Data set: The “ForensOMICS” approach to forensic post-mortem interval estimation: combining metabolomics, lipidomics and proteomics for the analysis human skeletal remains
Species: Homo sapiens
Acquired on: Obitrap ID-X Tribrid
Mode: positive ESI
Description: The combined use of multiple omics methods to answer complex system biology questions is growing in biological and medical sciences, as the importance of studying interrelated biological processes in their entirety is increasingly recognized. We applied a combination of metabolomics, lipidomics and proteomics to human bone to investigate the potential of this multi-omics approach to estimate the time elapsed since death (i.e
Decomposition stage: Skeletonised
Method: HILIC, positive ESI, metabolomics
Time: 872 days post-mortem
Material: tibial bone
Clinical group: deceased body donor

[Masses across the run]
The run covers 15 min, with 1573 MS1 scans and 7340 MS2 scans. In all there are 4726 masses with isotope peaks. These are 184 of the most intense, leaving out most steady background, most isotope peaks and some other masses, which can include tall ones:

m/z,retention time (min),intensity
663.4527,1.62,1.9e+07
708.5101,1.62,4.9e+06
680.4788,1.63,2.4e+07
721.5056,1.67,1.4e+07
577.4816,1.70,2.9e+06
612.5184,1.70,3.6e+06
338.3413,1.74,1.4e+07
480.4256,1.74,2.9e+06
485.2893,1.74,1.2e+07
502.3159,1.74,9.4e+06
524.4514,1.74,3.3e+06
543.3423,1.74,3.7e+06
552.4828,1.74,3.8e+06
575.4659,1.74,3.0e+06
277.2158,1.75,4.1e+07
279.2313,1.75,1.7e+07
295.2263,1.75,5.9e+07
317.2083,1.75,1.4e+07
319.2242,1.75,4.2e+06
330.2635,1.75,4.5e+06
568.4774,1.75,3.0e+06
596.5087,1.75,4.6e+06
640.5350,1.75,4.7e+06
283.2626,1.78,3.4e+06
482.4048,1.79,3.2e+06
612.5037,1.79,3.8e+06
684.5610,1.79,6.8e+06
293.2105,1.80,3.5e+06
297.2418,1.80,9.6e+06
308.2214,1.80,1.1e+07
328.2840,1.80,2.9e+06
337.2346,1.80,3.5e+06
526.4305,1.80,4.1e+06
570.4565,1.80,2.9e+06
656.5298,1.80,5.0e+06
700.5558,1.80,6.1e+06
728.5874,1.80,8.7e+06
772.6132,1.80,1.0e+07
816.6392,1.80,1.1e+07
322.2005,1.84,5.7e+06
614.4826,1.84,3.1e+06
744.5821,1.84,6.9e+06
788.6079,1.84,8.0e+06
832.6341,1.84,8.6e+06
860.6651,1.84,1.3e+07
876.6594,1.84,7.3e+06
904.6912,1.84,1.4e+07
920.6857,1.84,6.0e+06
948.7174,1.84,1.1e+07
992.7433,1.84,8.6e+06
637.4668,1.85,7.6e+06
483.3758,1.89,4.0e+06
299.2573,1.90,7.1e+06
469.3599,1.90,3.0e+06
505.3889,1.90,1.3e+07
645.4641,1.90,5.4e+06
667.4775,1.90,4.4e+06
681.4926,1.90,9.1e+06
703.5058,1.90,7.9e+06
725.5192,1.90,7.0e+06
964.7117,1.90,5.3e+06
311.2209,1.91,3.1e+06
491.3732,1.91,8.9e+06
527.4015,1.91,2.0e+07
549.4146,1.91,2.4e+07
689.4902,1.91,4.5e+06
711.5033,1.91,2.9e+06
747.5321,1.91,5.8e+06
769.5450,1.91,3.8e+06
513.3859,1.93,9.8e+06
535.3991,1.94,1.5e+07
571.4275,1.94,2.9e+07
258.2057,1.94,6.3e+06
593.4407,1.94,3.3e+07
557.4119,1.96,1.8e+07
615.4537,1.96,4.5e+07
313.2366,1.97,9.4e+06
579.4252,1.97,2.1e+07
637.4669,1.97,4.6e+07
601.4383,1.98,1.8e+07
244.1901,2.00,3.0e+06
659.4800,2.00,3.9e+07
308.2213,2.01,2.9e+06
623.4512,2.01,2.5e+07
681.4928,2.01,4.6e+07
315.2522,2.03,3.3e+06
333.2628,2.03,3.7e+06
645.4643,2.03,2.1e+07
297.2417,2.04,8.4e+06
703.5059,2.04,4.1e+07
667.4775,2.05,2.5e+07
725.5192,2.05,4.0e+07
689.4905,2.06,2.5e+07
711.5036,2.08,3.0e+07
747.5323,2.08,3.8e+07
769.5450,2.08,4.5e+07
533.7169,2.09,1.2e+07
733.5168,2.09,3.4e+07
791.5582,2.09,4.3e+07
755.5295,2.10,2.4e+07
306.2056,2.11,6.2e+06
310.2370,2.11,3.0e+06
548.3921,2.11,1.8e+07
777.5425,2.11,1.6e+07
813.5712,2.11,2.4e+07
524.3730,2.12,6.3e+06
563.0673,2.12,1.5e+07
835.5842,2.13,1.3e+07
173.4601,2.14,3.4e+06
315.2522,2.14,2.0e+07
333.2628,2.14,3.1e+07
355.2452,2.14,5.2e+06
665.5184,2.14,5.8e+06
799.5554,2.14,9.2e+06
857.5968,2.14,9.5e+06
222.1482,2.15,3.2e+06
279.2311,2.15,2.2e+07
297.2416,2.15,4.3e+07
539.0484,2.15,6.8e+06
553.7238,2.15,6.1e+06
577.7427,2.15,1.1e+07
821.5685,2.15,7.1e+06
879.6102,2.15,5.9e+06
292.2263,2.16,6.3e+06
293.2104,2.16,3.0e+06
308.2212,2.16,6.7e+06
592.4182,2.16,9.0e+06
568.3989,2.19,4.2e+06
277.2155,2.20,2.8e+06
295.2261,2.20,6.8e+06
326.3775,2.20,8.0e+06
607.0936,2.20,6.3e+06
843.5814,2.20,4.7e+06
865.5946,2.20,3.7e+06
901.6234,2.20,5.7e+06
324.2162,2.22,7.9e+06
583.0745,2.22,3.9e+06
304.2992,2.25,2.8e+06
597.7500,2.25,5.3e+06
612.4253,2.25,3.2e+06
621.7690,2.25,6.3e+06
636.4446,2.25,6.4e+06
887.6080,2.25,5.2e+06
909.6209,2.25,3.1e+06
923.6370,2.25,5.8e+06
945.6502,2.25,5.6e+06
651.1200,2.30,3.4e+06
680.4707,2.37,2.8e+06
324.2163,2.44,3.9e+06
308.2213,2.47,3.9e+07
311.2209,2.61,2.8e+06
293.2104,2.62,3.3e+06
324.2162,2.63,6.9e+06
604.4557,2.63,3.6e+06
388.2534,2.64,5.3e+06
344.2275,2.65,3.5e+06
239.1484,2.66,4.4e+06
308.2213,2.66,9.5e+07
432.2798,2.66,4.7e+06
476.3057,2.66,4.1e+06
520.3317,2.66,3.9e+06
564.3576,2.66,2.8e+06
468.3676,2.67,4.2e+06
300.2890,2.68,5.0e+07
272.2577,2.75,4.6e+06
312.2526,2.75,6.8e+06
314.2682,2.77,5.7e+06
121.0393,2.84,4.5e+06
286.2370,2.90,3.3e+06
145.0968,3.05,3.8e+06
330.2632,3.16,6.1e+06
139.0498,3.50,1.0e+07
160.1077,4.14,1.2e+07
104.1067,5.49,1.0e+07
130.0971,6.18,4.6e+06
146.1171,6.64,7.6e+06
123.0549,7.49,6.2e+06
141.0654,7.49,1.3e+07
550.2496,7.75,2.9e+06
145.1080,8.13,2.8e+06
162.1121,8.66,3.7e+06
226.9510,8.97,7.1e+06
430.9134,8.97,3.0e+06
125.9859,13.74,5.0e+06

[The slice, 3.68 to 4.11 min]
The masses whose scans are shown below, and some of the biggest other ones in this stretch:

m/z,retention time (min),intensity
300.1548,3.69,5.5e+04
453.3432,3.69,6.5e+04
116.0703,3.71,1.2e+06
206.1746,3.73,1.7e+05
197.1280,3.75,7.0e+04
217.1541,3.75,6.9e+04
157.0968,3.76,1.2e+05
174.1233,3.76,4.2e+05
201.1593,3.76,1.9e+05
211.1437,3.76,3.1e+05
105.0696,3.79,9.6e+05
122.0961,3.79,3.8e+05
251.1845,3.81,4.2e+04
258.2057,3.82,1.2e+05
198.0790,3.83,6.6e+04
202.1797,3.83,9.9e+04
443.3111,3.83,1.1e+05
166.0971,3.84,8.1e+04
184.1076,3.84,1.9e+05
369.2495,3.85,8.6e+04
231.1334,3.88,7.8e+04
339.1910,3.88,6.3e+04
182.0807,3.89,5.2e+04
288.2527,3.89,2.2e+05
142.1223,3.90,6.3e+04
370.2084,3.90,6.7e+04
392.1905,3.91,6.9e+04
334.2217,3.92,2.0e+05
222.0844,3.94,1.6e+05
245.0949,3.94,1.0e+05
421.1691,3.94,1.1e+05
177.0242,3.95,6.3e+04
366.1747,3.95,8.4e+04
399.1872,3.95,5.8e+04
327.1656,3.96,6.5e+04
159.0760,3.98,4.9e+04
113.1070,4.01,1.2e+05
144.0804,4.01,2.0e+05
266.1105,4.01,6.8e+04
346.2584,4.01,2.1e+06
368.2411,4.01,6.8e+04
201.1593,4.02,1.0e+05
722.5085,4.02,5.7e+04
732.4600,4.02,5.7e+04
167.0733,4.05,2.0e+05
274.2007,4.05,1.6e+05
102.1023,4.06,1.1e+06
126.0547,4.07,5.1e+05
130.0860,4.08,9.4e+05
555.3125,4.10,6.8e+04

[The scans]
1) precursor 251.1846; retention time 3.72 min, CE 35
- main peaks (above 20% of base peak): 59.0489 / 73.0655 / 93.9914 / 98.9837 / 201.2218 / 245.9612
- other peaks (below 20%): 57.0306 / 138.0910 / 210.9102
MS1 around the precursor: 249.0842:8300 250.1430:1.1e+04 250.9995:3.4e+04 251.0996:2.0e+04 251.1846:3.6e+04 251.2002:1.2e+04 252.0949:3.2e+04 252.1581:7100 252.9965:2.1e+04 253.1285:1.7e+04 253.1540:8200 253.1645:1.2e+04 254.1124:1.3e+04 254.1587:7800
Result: [M+H]+ of C12H26O5; best candidate, uncertain: Tetrapropylene glycol, CC(O)COC(C)COC(C)COC(C)CO. Some main peaks are unassigned, so the spectrum may be mixed. The spectrum may be mixed.

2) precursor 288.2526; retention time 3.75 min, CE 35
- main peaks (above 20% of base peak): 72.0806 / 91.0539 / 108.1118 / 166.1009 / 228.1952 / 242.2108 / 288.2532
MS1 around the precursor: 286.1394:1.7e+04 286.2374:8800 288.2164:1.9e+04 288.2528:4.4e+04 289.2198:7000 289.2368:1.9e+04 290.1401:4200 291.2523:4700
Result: The ion is C16H34NO3+.
Peaks:
- 72.0806 = C4H10N+
- 91.0539 = C7H7+
- 228.1952 = C13H26NO2+ loss of C3H8O
- 242.2108 = C14H28NO2+ loss of C2H6O
- 288.2532 = precursor

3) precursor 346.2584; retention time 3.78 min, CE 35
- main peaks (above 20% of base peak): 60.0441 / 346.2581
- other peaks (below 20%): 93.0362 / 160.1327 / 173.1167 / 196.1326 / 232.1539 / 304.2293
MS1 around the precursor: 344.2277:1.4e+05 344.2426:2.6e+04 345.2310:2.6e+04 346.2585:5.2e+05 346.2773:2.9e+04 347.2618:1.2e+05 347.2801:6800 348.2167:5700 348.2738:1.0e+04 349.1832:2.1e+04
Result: Tentative composition C18H36NO5+. Another ion of the same compound would help confirm this.
Peaks:
- 60.0441 = C2H6NO+
- 160.1327 = C8H18NO2+ loss of C10H18O3
- 173.1167 = C9H17O3+ loss of C9H19NO2
- 232.1539 = C11H22NO4+ loss of C7H14O
- 346.2581 = precursor

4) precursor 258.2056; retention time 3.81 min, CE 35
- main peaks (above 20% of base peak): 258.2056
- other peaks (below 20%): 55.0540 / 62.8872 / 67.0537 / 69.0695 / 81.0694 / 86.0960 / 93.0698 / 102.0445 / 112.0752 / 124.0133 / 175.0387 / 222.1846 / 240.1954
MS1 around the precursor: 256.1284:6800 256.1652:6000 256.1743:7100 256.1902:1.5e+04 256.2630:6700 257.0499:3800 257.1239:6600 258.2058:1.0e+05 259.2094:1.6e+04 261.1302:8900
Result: The ion is C14H28NO3+.
Peaks:
- 55.0540 = C4H7+
- 67.0537 = C5H7+ loss of C9H21NO3
- 69.0695 = C5H9+ loss of C9H19NO3
- 81.0694 = C6H9+ loss of C8H19NO3
- 86.0960 = C5H12N+ loss of C9H16O3
- 93.0698 = C7H9+
- 112.0752 = C6H10NO+ loss of C8H18O2
- 222.1846 = C14H24NO+ loss of 2 H2O
- 240.1954 = C14H26NO2+ loss of H2O
- 258.2056 = precursor

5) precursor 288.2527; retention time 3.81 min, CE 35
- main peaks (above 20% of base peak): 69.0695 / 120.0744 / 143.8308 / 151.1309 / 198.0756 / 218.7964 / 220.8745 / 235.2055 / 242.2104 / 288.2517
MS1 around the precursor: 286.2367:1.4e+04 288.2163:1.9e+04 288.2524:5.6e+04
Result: The ion is C16H34NO3+.
Peaks:
- 69.0695 = C5H9+
- 235.2055 = C16H27O+ loss of 2 H2O + NH3
- 242.2104 = C14H28NO2+ loss of C2H6O
- 288.2517 = precursor

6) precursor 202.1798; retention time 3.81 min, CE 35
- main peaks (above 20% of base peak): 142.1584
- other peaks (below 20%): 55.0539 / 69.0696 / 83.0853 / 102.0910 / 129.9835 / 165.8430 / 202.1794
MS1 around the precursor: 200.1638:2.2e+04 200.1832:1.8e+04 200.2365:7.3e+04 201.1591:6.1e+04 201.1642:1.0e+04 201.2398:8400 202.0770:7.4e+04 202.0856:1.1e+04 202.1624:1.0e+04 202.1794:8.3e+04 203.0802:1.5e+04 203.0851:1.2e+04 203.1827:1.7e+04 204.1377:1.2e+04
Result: C11H24NO2+; most likely C11H23NO2 as [M+H]+. No structure assigned.
Peaks:
- 55.0539 = C4H7+ loss of C7H17NO2
- 69.0696 = C5H9+ loss of C6H15NO2
- 83.0853 = C6H11+ loss of C5H13NO2
- 102.0910 = C5H12NO+ loss of C6H12O
- 142.1584 = C9H20N+ loss of C2H4O2
- 202.1794 = precursor

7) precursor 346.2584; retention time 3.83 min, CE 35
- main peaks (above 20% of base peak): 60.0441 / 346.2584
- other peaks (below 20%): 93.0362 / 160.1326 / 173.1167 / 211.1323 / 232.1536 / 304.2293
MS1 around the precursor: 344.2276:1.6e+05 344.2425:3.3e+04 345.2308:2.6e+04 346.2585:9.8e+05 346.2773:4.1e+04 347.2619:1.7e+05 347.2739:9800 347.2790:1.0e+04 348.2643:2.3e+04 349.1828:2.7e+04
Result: Tentative composition C18H36NO5+. Another ion of the same compound would help confirm this.
Peaks:
- 60.0441 = C2H6NO+
- 160.1326 = C8H18NO2+ loss of C10H18O3
- 173.1167 = C9H17O3+ loss of C9H19NO2
- 232.1536 = C11H22NO4+ loss of C7H14O
- 346.2584 = precursor

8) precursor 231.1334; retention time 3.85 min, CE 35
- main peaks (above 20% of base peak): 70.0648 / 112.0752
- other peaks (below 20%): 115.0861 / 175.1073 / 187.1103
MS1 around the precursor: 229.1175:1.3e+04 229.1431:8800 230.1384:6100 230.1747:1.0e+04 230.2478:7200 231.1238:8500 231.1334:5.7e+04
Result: C10H19N2O4+; most likely C10H18N2O4 as [M+H]+. No structure assigned.
Candidates for C10H18N2O4 [M+H]+, with the chance of each:
- CCC(=O)NCCCC(NC(C)=O)C(=O)O (in silico), p=9%
- CCC(=O)NC(CCCNC(C)=O)C(=O)O (in silico), p=7%
- other, p=84%
Peaks:
- 70.0648 = C4H8N+ loss of C6H11NO4
- 112.0752 = C6H10NO+ loss of C4H9NO3
- 115.0861 = C5H11N2O+ loss of C5H8O3
- 175.1073 = C7H15N2O3+ loss of C3H4O

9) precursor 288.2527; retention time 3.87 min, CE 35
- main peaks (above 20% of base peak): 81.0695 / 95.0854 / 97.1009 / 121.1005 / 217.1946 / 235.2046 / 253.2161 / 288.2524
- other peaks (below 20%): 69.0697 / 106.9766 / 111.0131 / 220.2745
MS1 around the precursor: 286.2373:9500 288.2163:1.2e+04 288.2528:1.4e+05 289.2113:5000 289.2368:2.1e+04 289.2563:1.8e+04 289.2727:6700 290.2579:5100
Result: The ion is C16H34NO3+.
Peaks:
- 69.0697 = C5H9+
- 81.0695 = C6H9+
- 95.0854 = C7H11+
- 97.1009 = C7H13+ loss of C9H21NO3
- 121.1005 = C9H13+
- 217.1946 = C16H25+
- 235.2046 = C16H27O+ loss of 2 H2O + NH3
- 253.2161 = C16H29O2+ loss of H2O + NH3
- 288.2524 = precursor

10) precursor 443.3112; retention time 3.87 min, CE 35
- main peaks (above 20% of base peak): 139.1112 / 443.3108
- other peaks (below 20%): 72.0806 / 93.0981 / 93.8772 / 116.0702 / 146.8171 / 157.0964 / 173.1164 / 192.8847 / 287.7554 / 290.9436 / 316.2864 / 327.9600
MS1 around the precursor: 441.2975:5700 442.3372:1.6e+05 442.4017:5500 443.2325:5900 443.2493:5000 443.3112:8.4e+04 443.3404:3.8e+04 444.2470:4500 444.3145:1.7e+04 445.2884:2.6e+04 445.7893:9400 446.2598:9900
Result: Candidate ion formulas, none certain: C23H43N2O6+ 0.33. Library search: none.

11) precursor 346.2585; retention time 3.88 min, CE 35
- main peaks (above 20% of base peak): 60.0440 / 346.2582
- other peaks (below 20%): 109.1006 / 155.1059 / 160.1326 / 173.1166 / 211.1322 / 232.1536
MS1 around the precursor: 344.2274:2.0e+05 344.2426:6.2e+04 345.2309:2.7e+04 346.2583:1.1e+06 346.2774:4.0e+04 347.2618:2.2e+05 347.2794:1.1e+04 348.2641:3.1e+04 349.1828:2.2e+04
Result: Formula C18H35NO5 ([M+H]+), rings plus double bonds: 2. No structure assigned.
Peaks:
- 60.0440 = C2H6NO+
- 109.1006 = C8H13+
- 155.1059 = C9H15O2+ loss of C9H21NO3
- 160.1326 = C8H18NO2+ loss of C10H18O3
- 173.1166 = C9H17O3+ loss of C9H19NO2
- 232.1536 = C11H22NO4+ loss of C7H14O
- 346.2582 = precursor

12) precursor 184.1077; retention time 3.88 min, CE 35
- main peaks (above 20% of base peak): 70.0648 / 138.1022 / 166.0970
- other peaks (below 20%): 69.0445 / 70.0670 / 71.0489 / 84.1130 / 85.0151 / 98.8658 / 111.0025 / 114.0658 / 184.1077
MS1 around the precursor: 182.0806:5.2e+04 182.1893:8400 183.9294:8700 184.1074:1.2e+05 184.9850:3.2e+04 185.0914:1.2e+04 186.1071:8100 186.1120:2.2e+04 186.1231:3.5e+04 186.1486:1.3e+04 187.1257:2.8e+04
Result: The ion is C8H14N3O2+.
Peaks:
- 69.0445 = C3H5N2+ loss of C5H9NO2
- 70.0648 = C4H8N+ loss of C4H6N2O2
- 71.0489 = C4H7O+ loss of C4H7N3O
- 114.0658 = C4H8N3O+ loss of C4H6O
- 138.1022 = C7H12N3+ loss of CH2O2
- 166.0970 = C8H12N3O+ loss of H2O
- 184.1077 = precursor

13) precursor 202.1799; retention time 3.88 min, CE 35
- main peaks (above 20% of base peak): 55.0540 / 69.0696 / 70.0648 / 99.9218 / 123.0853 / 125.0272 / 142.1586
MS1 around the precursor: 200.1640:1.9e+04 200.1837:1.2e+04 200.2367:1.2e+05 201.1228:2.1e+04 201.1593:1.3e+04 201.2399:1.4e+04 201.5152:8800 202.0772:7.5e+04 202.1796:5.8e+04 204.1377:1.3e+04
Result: The ion is C11H24NO2+. Class: Carboxylic acids and derivatives.
Peaks:
- 55.0540 = C4H7+ loss of C7H17NO2
- 69.0696 = C5H9+ loss of C6H15NO2
- 70.0648 = C4H8N+ loss of C7H16O2
- 142.1586 = C9H20N+ loss of C2H4O2

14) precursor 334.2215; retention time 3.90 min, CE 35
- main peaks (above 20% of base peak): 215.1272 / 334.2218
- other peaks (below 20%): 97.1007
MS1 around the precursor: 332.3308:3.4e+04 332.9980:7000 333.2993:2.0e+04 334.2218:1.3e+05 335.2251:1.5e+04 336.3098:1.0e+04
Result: Candidate ion formulas, none certain: C16H32NO6+ 0.81. Under C16H32NO6+: peaks explained: 215.1272 C11H19O4+, 97.1007 C7H13+. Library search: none.

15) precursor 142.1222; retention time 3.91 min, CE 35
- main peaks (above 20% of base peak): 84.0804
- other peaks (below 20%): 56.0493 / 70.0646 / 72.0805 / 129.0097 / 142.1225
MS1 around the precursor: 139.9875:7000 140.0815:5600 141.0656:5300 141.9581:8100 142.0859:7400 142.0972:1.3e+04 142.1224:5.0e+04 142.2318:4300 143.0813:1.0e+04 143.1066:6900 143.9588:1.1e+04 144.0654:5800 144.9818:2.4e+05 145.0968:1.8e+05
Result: [M+H]+ of C8H15NO; best candidate, uncertain: Pelletierine, CC(=O)CC1CCCCN1.
Candidates for C8H15NO [M+H]+, with the chance of each:
- Pelletierine, CC(=O)CC1CCCCN1, p=69%
- other, p=31%
Peaks:
- 56.0493 = C3H6N+ loss of C5H10O
- 70.0646 = C4H8N+ loss of C4H8O
- 72.0805 = C4H10N+ loss of C4H6O
- 84.0804 = C5H10N+ loss of C3H6O
- 142.1225 = precursor

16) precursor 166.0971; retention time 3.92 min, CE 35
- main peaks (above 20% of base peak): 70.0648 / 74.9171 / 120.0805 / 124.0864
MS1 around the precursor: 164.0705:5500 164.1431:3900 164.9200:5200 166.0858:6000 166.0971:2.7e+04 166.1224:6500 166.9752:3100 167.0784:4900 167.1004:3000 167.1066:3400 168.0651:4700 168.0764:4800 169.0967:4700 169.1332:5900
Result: Elutes with scan 12, whose fragments include this mass, so it may be a piece formed before the scan. Going by this scan only: The ion is C8H12N3O+.
Candidates for C8H11N3O [M+H]+, with the chance of each:
- CC(=O)Nc1cc(C)cc(N)n1 (in silico), p=7%
- 2,3-dimethyl-7,8-dihydro-5H-imidazo[1,2-a]pyrimidin-6-one, Cc1nc2n(c1C)CC(=O)CN2, p=6%
- other, p=87%
Peaks:
- 70.0648 = C4H8N+ loss of C4H4N2O
- 124.0864 = C6H10N3+ loss of C2H2O

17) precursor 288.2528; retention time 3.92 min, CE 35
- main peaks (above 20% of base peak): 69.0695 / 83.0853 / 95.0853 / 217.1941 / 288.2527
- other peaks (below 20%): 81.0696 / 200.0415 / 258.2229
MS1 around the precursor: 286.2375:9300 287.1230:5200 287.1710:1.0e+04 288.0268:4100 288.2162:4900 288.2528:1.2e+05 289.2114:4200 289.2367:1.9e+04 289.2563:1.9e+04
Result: The ion is C16H34NO3+.
Peaks:
- 69.0695 = C5H9+
- 81.0696 = C6H9+
- 83.0853 = C6H11+
- 95.0853 = C7H11+
- 217.1941 = C16H25+
- 288.2527 = precursor

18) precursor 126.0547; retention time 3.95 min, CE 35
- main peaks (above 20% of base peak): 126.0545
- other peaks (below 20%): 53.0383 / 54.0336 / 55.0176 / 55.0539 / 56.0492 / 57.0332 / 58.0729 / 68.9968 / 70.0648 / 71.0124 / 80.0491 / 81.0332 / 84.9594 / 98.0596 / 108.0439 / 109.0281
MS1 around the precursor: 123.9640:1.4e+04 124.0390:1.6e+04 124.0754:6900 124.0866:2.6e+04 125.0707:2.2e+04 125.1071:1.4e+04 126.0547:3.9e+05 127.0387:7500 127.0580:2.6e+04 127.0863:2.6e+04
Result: C6H8NO2+; most likely C6H7NO2 as [M+H]+. No structure assigned.
Candidates for C6H7NO2 [M+H]+, with the chance of each:
- 2-methyl-4H-1,4-oxazepin-5-one, CC1=CNC(=O)C=CO1, p=6%
- Cc1occc(=O)c1N (in silico), p=4%
- Cc1c(N)occc1=O (in silico), p=3%
- other, p=87%
Peaks:
- 53.0383 = C4H5+ loss of C2H3NO2
- 54.0336 = C3H4N+ loss of C3H4O2
- 55.0176 = C3H3O+ loss of C3H5NO
- 55.0539 = C4H7+ loss of C2HNO2
- 56.0492 = C3H6N+ loss of C3H2O2
- 57.0332 = C3H5O+ loss of C3H3NO
- 68.9968 = C3HO2+ loss of C3H7N
- 70.0648 = C4H8N+ loss of C2O2
- 71.0124 = C3H3O2+ loss of C3H5N
- 80.0491 = C5H6N+ loss of CH2O2
- 81.0332 = C5H5O+ loss of CH3NO
- 98.0596 = C5H8NO+ loss of CO
- 108.0439 = C6H6NO+ loss of H2O
- 109.0281 = C6H5O2+ loss of NH3
- 126.0545 = precursor

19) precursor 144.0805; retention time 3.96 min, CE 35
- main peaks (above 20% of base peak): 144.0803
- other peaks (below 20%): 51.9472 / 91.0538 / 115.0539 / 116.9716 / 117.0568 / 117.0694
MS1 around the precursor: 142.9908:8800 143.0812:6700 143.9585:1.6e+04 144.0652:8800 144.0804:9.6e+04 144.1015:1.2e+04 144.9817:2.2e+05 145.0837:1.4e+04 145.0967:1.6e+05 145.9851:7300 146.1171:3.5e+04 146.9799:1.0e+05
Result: The ion is C10H10N+.
Peaks:
- 91.0538 = C7H7+ loss of C3H3N
- 115.0539 = C9H7+ loss of CH3N
- 117.0568 = C8H7N+•
- 117.0694 = C9H9+ loss of HCN
- 144.0803 = precursor

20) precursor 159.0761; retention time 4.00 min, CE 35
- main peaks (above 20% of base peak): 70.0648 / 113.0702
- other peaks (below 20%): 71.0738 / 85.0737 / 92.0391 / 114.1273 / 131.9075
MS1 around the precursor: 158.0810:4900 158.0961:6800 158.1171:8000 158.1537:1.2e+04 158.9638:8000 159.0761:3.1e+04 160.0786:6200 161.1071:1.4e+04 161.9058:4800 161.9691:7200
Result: Losses from the precursor: CH2O2 to 113.0702. Formula: undetermined. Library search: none.

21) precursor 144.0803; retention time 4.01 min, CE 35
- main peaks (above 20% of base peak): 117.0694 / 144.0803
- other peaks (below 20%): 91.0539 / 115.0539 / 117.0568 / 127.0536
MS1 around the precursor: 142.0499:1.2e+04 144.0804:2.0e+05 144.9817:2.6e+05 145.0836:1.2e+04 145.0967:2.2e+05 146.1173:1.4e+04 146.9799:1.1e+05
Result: The ion is C10H10N+.
Peaks:
- 91.0539 = C7H7+ loss of C3H3N
- 115.0539 = C9H7+ loss of CH3N
- 117.0568 = C8H7N+•
- 117.0694 = C9H9+ loss of HCN
- 127.0536 = C10H7+ loss of NH3
- 144.0803 = precursor

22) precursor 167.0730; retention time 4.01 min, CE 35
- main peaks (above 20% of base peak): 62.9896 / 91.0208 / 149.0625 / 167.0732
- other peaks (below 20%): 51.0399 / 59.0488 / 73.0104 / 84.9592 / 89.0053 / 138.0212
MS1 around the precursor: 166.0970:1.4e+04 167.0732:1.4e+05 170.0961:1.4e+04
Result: C6H15O3S+; most likely C6H14O3S as [M+H]+. No structure assigned.
Candidates for C6H14O3S [M+H]+, with the chance of each:
- 3-(3-hydroxypropylsulfinyl)propan-1-ol, O=S(CCCO)CCCO (in silico), p=9%
- 1-(2-hydroxypropylsulfinyl)propan-2-ol, CC(O)CS(=O)CC(C)O, p=5%
- 3-(3-hydroxypropylsulfanyl)propane-1,2-diol, OCCCSCC(O)CO (in silico), p=3%
- other, p=83%
Peaks:
- 59.0488 = C3H7O+ loss of C3H8O2S
- 62.9896 = CH3OS+ loss of C5H12O2
- 73.0104 = C3H5S+
- 89.0053 = C3H5OS+
- 91.0208 = C3H7OS+ loss of C3H8O2
- 149.0625 = C6H13O2S+ loss of H2O
- 167.0732 = precursor

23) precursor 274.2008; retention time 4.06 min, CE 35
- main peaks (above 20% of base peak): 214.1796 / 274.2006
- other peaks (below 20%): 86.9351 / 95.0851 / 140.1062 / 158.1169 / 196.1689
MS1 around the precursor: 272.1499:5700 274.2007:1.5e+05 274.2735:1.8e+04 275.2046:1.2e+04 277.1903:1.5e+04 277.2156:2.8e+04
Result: The ion is C14H28NO4+.
Peaks:
- 95.0851 = C7H11+ loss of C7H17NO4
- 140.1062 = C8H14NO+ loss of C6H14O3
- 158.1169 = C8H16NO2+ loss of C6H12O2
- 196.1689 = C12H22NO+ loss of C2H6O3
- 214.1796 = C12H24NO2+ loss of C2H4O2
- 274.2006 = precursor

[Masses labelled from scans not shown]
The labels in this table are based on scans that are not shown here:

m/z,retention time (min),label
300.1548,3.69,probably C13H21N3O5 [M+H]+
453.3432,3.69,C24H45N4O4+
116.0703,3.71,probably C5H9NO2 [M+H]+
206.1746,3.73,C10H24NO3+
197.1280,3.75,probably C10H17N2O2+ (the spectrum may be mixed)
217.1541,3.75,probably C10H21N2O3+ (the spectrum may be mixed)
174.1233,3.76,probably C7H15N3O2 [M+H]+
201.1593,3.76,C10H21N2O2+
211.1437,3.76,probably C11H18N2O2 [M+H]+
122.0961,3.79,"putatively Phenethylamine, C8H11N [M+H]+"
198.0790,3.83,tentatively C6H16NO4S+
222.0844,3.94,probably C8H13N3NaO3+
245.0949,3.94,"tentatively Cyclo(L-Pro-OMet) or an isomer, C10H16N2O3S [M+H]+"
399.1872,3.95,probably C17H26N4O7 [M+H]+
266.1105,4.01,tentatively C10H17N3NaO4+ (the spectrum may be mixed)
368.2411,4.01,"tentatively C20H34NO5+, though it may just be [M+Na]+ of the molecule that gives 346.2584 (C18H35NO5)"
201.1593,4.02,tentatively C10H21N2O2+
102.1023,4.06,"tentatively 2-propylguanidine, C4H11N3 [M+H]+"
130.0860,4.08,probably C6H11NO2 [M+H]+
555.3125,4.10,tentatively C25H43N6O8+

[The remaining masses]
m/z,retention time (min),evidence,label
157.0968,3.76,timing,probably [M+H-NH3]+ of the molecule that gives 174.1233 (C7H15N3O2)
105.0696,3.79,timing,probably [M+H-NH3]+ of the molecule that gives 122.0961 (putatively Phenethylamine)
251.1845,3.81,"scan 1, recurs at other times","tentatively Tetrapropylene glycol, C12H26O5 [M+H]+ (the spectrum may be mixed), usually a lab contaminant (perhaps background, or a peak's tail)"
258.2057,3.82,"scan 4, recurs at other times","C14H28NO3+ (perhaps background, or a peak's tail)"
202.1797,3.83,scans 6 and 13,probably C11H23NO2 [M+H]+
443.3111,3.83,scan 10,unassigned
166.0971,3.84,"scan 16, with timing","C8H12N3O+, probably an in-source fragment of the molecule that gives 184.1076 (C8H14N3O2+)"
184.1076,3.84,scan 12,C8H14N3O2+
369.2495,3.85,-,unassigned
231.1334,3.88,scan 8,probably C10H18N2O4 [M+H]+
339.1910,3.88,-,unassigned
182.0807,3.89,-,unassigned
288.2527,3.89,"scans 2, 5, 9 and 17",C16H34NO3+
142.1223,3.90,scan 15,"tentatively Pelletierine, C8H15NO [M+H]+"
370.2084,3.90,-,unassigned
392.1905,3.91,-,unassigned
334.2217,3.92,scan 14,unassigned
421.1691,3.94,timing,probably [M+Na]+ of the molecule that gives 399.1872 (C17H26N4O7)
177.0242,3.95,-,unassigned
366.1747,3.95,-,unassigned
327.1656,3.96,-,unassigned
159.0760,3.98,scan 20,unassigned
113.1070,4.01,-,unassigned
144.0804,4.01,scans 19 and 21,C10H10N+
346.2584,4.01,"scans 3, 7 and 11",probably C18H35NO5 [M+H]+
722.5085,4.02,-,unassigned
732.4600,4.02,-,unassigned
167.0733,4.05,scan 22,probably C6H14O3S [M+H]+
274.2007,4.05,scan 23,C14H28NO4+
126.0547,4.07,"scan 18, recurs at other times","probably C6H7NO2 [M+H]+ (perhaps background, or a peak's tail)"

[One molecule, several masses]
- At 3.76 min, 2 masses probably come from one molecule, C7H15N3O2: 174.1233 [M+H]+ and 157.0968 [M+H-NH3]+.
- At 3.79 min, 2 masses probably come from one molecule, putatively Phenethylamine (C8H11N): 122.0961 [M+H]+ and 105.0696 [M+H-NH3]+.
- At 3.95 min, 2 masses probably come from one molecule, C17H26N4O7: 399.1872 [M+H]+ and 421.1691 [M+Na]+.